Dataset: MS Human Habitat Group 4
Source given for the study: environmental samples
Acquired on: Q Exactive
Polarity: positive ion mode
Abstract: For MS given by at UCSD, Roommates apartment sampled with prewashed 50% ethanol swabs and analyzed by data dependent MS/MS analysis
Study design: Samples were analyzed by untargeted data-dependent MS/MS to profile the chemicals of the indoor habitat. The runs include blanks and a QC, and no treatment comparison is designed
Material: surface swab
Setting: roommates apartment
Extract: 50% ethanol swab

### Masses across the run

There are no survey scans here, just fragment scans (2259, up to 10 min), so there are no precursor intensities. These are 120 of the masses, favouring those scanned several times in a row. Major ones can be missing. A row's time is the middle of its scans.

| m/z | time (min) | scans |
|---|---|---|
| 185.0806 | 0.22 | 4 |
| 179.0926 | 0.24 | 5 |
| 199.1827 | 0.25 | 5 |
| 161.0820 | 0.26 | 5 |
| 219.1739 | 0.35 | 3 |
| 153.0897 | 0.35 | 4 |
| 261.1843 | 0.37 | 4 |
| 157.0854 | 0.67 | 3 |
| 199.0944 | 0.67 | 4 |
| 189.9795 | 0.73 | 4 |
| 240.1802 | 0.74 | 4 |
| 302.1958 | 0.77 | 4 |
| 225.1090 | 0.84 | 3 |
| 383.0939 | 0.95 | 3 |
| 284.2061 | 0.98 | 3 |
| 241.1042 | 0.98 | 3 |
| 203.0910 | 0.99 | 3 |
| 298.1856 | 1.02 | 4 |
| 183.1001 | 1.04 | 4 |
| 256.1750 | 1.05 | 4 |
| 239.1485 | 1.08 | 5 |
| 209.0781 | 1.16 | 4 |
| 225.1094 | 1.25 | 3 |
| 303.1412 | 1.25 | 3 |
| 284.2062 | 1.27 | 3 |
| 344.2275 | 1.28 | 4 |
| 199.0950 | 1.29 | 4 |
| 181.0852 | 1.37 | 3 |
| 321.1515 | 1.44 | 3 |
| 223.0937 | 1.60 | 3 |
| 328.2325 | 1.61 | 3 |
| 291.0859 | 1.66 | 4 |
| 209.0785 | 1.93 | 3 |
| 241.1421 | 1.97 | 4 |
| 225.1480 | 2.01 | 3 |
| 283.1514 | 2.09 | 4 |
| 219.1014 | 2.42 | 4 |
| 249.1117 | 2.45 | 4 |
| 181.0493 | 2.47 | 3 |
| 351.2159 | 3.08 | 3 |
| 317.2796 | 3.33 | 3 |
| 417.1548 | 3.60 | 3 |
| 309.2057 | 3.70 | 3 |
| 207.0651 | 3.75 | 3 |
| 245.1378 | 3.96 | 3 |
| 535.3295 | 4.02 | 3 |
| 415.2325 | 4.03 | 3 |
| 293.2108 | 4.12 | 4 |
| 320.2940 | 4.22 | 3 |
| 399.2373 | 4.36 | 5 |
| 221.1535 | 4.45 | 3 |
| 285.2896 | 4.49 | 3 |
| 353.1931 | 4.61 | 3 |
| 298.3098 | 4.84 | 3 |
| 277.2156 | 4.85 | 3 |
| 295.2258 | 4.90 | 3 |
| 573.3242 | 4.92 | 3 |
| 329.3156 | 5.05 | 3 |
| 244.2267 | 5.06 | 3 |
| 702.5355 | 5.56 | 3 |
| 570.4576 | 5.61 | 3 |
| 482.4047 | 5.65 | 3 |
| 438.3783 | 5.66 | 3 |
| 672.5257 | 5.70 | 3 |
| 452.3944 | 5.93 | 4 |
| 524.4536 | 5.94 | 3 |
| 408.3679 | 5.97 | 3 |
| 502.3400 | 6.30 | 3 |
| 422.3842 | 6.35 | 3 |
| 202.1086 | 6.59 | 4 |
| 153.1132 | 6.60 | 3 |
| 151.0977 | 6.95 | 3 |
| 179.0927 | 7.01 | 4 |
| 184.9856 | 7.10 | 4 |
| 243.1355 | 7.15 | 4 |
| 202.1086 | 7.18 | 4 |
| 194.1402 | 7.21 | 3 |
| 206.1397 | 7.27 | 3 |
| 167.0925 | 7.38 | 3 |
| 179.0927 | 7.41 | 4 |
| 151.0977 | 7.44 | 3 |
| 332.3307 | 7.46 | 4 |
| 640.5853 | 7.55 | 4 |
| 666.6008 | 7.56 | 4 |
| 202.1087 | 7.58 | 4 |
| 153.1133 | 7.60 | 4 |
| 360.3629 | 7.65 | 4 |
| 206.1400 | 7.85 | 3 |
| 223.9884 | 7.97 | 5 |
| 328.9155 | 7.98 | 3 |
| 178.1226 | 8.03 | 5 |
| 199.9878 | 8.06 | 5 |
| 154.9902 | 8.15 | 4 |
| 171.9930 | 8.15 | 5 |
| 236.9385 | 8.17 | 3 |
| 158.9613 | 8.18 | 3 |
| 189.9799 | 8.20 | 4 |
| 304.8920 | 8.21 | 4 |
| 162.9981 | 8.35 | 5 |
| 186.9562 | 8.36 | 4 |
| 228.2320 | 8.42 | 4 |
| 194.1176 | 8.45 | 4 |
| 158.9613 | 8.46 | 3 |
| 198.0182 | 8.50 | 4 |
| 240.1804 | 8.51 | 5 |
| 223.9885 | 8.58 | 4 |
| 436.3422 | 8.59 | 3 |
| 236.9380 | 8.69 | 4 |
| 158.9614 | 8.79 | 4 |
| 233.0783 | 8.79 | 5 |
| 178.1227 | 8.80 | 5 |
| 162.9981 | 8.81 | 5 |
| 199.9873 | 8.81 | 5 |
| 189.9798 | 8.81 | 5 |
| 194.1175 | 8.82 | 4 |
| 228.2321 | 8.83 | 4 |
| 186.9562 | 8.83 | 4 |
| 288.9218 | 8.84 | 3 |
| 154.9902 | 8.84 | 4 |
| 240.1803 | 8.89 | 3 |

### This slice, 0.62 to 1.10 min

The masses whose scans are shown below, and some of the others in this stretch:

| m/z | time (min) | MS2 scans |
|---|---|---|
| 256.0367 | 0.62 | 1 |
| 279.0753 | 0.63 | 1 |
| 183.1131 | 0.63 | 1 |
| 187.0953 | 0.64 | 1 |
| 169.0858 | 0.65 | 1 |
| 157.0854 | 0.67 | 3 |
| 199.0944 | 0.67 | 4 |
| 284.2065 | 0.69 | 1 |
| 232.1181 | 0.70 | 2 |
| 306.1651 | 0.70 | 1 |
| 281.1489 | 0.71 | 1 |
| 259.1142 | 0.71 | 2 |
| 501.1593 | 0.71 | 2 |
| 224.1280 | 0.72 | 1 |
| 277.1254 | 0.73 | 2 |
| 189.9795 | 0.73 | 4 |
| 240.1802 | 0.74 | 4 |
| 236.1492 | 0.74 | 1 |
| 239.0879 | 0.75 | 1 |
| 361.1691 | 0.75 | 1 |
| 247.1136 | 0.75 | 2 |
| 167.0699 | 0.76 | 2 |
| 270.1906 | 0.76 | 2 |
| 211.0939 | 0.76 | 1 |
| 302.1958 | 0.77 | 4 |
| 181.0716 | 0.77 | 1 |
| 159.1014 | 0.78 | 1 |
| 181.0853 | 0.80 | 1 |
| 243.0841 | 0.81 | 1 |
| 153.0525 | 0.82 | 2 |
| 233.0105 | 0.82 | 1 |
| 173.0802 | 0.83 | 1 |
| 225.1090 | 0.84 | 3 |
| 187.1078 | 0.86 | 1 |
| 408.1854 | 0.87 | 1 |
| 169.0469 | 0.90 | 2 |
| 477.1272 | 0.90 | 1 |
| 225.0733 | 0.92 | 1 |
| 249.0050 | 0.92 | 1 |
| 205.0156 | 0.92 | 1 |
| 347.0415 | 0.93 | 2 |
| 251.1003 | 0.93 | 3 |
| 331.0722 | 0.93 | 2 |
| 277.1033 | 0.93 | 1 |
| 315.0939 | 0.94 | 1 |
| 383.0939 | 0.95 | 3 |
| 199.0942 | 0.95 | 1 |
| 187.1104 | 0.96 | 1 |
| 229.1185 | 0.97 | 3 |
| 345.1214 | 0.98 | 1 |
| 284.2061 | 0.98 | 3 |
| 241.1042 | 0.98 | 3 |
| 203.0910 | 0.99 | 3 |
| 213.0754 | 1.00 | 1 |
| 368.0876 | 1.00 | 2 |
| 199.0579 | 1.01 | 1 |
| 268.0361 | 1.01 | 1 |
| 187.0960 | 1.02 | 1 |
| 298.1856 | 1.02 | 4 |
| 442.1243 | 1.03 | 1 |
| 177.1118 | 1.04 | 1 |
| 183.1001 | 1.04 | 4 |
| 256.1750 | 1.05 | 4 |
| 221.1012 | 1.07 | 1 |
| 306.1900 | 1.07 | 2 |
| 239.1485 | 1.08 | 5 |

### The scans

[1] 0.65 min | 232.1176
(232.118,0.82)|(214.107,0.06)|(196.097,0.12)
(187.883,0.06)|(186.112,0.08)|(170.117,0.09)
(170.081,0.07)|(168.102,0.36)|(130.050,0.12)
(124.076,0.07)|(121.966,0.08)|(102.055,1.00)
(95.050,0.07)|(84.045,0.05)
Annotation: C10H18NO5+; most likely C10H17NO5 as [M+H]+. No structure assigned. Class: Carboxylic acids and derivatives.
Peaks: 232.118 = C10H18NO5+ precursor; 214.107 = C10H16NO4+ (loss of H2O); 196.097 = C10H14NO3+ (loss of 2 H2O); 186.112 = C9H16NO3+ (loss of CH2O2); 170.117 = C9H16NO2+ (loss of CH2O3); 170.081 = C8H12NO3+ (loss of C2H6O2); 168.102 = C9H14NO2+ (loss of CH2O2 + H2O); 130.050 = C5H8NO3+; 124.076 = C7H10NO+; 102.055 = C4H8NO2+; 95.050 = C6H7O+; 84.045 = C4H6NO+

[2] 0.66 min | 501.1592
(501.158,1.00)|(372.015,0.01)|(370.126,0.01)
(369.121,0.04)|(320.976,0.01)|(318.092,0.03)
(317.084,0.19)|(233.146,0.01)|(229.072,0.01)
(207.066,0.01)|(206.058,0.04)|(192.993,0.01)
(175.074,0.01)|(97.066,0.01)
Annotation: C20H30NaO13+; most likely C20H30O13 as [M+Na]+. No structure assigned.
Peaks: 501.158 = C20H30NaO13+ precursor; 317.084 = C11H18NaO9+; 207.066 = C11H11O4+; 206.058 = C11H10O4+•; 175.074 = C9H12NaO2+; 97.066 = C6H9O+

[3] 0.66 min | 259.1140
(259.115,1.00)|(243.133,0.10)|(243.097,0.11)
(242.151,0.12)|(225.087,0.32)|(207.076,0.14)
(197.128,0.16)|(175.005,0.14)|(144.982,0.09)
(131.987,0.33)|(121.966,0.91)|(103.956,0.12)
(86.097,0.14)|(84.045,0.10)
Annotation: No formula scored well. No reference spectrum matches.

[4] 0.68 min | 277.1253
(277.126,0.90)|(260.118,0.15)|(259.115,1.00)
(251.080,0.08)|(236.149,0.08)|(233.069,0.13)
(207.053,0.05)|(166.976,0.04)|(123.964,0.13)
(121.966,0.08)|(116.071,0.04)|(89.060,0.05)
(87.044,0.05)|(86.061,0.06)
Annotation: Losses from the precursor: H2O to 259.115. Small ions: 87.044 C4H7O2+. Candidate ion formulas, none certain: C16H21O2S+ 0.12. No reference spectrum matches.

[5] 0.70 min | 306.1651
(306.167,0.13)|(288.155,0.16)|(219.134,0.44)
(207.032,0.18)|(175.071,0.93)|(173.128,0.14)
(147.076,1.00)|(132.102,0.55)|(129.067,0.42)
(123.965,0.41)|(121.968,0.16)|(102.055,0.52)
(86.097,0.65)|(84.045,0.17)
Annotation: C12H24N3O6+; most likely C12H23N3O6 as [M+H]+. No structure assigned. Class: Polypeptides.
Ranked candidates for C12H23N3O6 [M+H]+: Ser-Ser-Leu, CC(C)CC(NC(=O)C(CO)NC(=O)C(N)CO)C(=O)O, p=0.49; Ser-Ser-Ile, CCC(C)C(NC(=O)C(CO)NC(=O)C(N)CO)C(=O)O, p=0.10; something else, p=0.41
Peaks: 306.167 = C12H24N3O6+ precursor; 288.155 = C12H22N3O5+ (loss of H2O); 219.134 = C9H19N2O4+ (loss of C3H5NO2); 175.071 = C6H11N2O4+; 173.128 = C8H17N2O2+; 147.076 = C5H11N2O3+; 132.102 = C6H14NO2+; 102.055 = C4H8NO2+; 86.097 = C5H12N+; 84.045 = C4H6NO+

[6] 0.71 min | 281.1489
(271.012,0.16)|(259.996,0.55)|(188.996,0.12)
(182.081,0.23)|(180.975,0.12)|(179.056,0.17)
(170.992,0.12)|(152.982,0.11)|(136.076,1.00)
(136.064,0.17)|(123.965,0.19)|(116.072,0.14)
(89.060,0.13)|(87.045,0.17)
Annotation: C14H21N2O4+; most likely C14H20N2O4 as [M+H]+. No structure assigned.
Peaks: 182.081 = C9H12NO3+ (loss of C5H9NO); 136.076 = C8H10NO+; 136.064 = C7H8N2O+•; 87.045 = C4H7O2+

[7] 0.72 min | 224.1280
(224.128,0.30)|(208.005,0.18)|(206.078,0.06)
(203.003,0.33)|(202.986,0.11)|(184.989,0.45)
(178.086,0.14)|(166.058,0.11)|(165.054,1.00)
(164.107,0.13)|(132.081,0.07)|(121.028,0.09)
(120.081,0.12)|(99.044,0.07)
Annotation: Tentative composition C12H18NO3+.
Peaks: 224.128 = C12H18NO3+ precursor; 178.086 = C10H12NO2+ (loss of C2H6O); 165.054 = C9H9O3+ (loss of C3H9N); 164.107 = C10H14NO+ (loss of C2H4O2); 132.081 = C9H10N+ (loss of C3H8O3); 121.028 = C7H5O2+; 120.081 = C8H10N+; 99.044 = C5H7O2+

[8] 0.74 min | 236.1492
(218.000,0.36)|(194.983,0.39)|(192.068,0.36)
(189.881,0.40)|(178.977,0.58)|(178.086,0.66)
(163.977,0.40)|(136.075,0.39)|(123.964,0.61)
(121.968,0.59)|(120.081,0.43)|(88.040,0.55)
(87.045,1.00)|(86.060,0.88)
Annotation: Tentative composition C10H22NO5+. Much of the strong signal is not assigned to this ion.

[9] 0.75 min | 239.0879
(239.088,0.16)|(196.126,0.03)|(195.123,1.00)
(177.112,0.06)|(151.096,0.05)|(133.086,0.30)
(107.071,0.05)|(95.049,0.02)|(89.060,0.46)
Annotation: Small ions: 133.086 C6H13O3+, 107.071 C4H11O3+, 89.060 C4H9O2+. Often a marker: 133.086 (polyethylene glycol unit), 89.060 (polyethylene glycol unit); isomers are possible. No formula scored well. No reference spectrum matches.

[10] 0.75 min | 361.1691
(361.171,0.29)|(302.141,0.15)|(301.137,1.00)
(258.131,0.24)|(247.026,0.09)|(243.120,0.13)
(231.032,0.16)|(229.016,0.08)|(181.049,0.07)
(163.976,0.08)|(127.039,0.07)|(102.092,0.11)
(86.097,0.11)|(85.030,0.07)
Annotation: Small ions: 127.039 C6H7O3+, 102.092 C5H12NO+, 86.097 C5H12N+. Candidate ion formulas, none certain: C18H25N4O2S+ 0.10. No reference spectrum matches.

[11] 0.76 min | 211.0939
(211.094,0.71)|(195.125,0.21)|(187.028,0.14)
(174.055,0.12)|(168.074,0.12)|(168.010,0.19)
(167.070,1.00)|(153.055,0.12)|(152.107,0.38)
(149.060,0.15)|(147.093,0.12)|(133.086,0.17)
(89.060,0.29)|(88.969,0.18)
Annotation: Tentative composition C9H16NaO4+.

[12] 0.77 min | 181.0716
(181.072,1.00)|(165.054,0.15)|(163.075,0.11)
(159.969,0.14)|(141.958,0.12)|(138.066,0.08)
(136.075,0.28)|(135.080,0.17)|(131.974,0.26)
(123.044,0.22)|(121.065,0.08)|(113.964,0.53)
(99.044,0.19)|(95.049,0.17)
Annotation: Tentative composition C7H9N4O2+.

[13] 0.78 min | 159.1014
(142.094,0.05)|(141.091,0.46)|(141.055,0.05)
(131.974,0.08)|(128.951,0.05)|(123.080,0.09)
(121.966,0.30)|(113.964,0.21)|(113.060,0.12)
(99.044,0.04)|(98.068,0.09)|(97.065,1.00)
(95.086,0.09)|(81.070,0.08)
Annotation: C8H15O3+; most likely C8H14O3 as [M+H]+. No structure assigned.
Peaks: 141.091 = C8H13O2+ (loss of H2O); 123.080 = C8H11O+ (loss of 2 H2O); 113.060 = C6H9O2+ (loss of C2H6O); 97.065 = C6H9O+ (loss of C2H6O2); 95.086 = C7H11+ (loss of CH2O2 + H2O); 81.070 = C6H9+ (loss of C2H6O3)

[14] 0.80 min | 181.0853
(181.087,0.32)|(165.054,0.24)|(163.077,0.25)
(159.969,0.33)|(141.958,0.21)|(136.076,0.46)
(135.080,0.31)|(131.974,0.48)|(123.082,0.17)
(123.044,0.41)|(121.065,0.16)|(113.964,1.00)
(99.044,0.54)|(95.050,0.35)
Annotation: Tentative composition C10H13O3+.

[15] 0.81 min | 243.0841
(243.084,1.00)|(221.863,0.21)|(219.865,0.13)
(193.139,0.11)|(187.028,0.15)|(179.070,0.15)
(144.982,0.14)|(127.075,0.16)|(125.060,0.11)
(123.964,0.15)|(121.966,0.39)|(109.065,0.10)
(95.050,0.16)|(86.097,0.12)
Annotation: Losses from the precursor: CH2O2 + H2O to 179.070. Small ions: 127.075 C7H11O2+. No formula scored well. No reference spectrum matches.

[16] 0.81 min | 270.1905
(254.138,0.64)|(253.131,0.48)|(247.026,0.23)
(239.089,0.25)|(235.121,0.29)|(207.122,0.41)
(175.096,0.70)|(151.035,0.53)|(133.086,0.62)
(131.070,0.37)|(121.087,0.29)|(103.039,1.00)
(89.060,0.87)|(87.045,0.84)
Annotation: C11H28NO6+; most likely C11H24O6 as [M+NH4]+. No structure assigned.
Peaks: 207.122 = C9H19O5+; 175.096 = C8H15O4+; 133.086 = C6H13O3+; 131.070 = C6H11O3+; 103.039 = C4H7O3+; 89.060 = C4H9O2+; 87.045 = C4H7O2+

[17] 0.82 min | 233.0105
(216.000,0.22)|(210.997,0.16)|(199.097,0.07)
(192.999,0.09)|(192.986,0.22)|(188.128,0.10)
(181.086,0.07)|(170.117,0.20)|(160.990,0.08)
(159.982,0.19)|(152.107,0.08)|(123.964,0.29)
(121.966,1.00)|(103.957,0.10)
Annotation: No formula scored well. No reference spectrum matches.

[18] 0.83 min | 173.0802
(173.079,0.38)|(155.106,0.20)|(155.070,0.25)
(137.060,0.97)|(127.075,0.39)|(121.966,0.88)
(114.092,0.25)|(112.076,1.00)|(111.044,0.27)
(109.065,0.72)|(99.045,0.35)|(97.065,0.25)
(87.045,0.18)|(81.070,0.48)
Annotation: Losses from the precursor: H2O to 155.070, 2 H2O to 137.060, CH2O2 to 127.075, CH2O2 + H2O to 109.065. Small ions: 127.075 C7H11O2+, 112.076 C6H10NO+, 111.044 C6H7O2+, 109.065 C7H9O+, 97.065 C6H9O+, 87.045 C4H7O2+, 81.070 C6H9+. No formula scored well. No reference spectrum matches.

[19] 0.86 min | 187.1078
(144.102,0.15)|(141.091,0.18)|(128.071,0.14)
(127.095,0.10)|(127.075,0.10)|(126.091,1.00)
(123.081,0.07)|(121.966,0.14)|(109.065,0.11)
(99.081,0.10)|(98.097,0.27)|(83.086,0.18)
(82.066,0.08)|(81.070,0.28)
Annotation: C8H15N2O3+; most likely C8H14N2O3 as [M+H]+. No structure assigned.
Peaks: 144.102 = C7H14NO2+ (loss of HNCO); 128.071 = C6H10NO2+ (loss of C2H5NO); 127.075 = C7H11O2+ (loss of CH4N2O); 126.091 = C7H12NO+ (loss of CH3NO2); 109.065 = C7H9O+ (loss of CH6N2O2); 99.081 = C6H11O+ (loss of C2H4N2O2); 98.097 = C6H12N+ (loss of C2H3NO3); 83.086 = C6H11+; 82.066 = C5H8N+; 81.070 = C6H9+

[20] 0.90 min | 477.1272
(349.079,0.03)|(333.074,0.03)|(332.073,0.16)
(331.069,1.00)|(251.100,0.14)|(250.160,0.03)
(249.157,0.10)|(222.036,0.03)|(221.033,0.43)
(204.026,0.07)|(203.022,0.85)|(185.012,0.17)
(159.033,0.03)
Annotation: Reads as metal adduct ion.

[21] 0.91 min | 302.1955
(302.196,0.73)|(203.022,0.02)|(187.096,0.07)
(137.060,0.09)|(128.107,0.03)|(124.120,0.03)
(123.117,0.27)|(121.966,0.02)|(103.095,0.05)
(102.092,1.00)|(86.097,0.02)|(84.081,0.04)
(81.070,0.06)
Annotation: [M+H]+ of C15H27NO5; best candidate, uncertain: CC1(C)CC(OC(=O)CCC(=O)O)CC(C)(C)N1CCO.
Ranked candidates for C15H27NO5 [M+H]+: CC1(C)CC(OC(=O)CCC(=O)O)CC(C)(C)N1CCO, p=0.64; CC1(C)CC(O)CC(C)(C)N1CCOC(=O)CCC(=O)O, p=0.05; CCON1C(C)(C)CC(OC(=O)CCC(=O)O)CC1(C)C, p=0.04; CC(O)N1C(C)(C)CC(OC(=O)CCC(=O)O)CC1(C)C, p=0.03; something else, p=0.24
Peaks: 302.196 = C15H28NO5+ precursor; 187.096 = C9H15O4+; 137.060 = C8H9O2+; 123.117 = C9H15+; 102.092 = C5H12NO+; 84.081 = C5H10N+; 81.070 = C6H9+

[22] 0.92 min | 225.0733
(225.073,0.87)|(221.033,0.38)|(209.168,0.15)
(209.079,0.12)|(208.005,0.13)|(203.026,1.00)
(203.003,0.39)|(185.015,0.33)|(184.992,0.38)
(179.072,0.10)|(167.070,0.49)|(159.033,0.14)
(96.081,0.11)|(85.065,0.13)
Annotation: Composition C9H14NaO5+; not identified further. Another ion of the same compound would help confirm this. Much of the strong signal is not assigned to this ion.

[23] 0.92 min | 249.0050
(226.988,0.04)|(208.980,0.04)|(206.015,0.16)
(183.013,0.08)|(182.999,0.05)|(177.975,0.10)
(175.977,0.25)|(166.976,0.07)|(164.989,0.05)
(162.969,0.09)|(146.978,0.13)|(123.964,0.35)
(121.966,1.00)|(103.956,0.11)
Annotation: Reads as inorganic or metal-containing ion.

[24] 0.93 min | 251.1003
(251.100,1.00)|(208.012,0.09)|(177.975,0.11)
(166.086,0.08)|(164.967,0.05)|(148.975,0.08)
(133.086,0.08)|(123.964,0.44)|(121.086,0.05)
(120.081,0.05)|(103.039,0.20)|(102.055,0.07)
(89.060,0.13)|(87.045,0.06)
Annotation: Tentative composition C10H16N2NaO4+. This scan alone may not settle the call.

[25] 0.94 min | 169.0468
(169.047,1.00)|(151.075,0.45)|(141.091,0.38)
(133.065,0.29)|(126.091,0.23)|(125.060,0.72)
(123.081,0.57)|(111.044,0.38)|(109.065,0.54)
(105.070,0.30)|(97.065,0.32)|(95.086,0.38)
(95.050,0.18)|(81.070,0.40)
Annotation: C6H10NaO4+; most likely C6H10O4 as [M+Na]+. No structure assigned. Much of the strong signal is not assigned to this ion.

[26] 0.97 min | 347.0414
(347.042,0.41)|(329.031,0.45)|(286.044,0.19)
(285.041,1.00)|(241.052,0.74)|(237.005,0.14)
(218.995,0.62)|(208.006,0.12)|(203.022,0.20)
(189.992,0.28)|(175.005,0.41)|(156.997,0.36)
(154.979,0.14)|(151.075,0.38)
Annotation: Losses from the precursor: H2O to 329.031. Candidate ion formulas, none certain: C12H10F3N4O3S+ 0.11. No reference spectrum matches.

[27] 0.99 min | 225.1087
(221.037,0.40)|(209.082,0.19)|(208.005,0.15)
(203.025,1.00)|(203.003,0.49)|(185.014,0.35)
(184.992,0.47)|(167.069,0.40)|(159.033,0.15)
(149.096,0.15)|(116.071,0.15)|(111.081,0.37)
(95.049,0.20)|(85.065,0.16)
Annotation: Small ions: 116.071 C5H10NO2+, 111.081 C7H11O+, 85.065 C5H9O+. No formula scored well. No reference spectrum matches.

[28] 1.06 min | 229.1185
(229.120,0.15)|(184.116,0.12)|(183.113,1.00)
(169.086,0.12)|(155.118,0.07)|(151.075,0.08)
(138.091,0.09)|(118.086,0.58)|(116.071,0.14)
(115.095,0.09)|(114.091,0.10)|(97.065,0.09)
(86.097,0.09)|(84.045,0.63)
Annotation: C10H16N2O4, [M+H]+: Pyroglutamylvaline or an isomer (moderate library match). CC(C)C(NC(=O)C1CCC(=O)N1)C(=O)O.
Peaks: 229.120 = C10H17N2O4+ precursor; 183.113 = C9H15N2O2+ (loss of CH2O2); 155.118 = C8H15N2O+ (loss of C2H2O3); 138.091 = C8H12NO+ (loss of C2H5NO3); 118.086 = C5H12NO2+; 116.071 = C5H10NO2+; 86.097 = C5H12N+; 84.045 = C4H6NO+

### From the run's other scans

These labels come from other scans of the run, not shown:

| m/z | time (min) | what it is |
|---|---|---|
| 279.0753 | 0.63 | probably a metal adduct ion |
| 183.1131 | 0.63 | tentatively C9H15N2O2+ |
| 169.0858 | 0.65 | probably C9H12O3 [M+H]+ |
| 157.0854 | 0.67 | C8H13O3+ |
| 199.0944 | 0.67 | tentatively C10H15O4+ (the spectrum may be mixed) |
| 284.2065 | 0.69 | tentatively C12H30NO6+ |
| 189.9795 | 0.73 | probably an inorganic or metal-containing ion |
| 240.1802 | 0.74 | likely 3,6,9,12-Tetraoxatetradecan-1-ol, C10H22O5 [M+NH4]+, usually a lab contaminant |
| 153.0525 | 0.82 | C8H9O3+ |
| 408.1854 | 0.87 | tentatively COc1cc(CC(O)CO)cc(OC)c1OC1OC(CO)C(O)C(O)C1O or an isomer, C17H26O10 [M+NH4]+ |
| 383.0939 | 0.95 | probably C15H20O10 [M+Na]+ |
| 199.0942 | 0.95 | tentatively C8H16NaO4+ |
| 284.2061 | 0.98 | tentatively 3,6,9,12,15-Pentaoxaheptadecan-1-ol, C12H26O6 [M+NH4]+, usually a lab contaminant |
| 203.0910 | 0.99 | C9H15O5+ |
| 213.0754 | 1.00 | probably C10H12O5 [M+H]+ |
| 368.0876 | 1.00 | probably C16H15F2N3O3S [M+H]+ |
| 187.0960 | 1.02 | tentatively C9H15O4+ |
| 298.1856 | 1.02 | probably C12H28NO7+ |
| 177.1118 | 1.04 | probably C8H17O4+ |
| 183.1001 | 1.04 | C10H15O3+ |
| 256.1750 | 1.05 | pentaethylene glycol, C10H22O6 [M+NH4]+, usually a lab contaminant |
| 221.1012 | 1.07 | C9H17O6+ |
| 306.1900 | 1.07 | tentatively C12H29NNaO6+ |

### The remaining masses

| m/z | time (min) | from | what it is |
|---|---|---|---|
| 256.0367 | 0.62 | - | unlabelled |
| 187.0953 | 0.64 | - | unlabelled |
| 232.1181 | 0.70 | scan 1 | probably C10H17NO5 [M+H]+ |
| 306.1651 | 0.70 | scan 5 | probably C12H23N3O6 [M+H]+ |
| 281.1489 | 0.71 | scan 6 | probably C14H20N2O4 [M+H]+ |
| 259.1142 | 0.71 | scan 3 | unlabelled |
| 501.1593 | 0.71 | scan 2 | probably C20H30O13 [M+Na]+ |
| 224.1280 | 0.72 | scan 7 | tentatively C12H18NO3+ |
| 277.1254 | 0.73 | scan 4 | unlabelled |
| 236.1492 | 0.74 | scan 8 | tentatively C10H22NO5+ (the spectrum may be mixed) |
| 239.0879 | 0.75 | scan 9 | unlabelled |
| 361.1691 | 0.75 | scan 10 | unlabelled |
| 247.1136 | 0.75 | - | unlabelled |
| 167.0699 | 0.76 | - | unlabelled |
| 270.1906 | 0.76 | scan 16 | probably C11H24O6 [M+NH4]+ |
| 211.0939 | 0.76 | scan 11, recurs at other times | tentatively C9H16NaO4+ (perhaps background, or a peak's tail) |
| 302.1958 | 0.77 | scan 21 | tentatively CC1(C)CC(OC(=O)CCC(=O)O)CC(C)(C)N1CCO, C15H27NO5 [M+H]+, usually a lab contaminant |
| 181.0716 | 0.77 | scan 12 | tentatively C7H9N4O2+ |
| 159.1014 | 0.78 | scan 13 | probably C8H14O3 [M+H]+ |
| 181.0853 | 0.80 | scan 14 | tentatively C10H13O3+ |
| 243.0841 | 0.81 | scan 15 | unlabelled |
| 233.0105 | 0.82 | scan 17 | unlabelled |
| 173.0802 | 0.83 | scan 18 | unlabelled |
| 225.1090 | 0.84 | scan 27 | unlabelled |
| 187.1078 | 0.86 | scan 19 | probably C8H14N2O3 [M+H]+ |
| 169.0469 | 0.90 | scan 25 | probably C6H10O4 [M+Na]+ (the spectrum may be mixed) |
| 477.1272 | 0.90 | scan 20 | probably a metal adduct ion |
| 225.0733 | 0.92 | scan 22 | probably C9H14NaO5+ (the spectrum may be mixed) |
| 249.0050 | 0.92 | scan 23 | probably an inorganic or metal-containing ion |
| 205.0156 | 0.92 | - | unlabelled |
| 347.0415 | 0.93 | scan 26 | unlabelled |
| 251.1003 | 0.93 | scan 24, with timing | probably [M+Na]+ of the molecule that gives 229.1185 (tentatively Pyroglutamylvaline or an isomer) |
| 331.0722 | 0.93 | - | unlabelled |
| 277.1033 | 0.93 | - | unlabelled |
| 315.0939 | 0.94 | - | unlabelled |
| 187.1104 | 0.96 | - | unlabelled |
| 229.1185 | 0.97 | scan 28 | tentatively Pyroglutamylvaline or an isomer, C10H16N2O4 [M+H]+ |
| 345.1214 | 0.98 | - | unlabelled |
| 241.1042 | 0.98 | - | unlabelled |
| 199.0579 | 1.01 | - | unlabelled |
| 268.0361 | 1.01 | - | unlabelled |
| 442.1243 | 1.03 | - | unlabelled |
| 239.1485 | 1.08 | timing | probably [M+H]+ of the molecule that gives 256.1750 (pentaethylene glycol), usually a lab contaminant |

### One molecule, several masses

- At 0.97 min, 2 masses probably come from one molecule, tentatively Pyroglutamylvaline or an isomer (C10H16N2O4): 229.1185 [M+H]+ and 251.1003 [M+Na]+.
- At 1.05 min, 2 masses probably come from one molecule, pentaethylene glycol (C10H22O6), usually a lab contaminant: 256.1750 [M+NH4]+ and 239.1485 [M+H]+.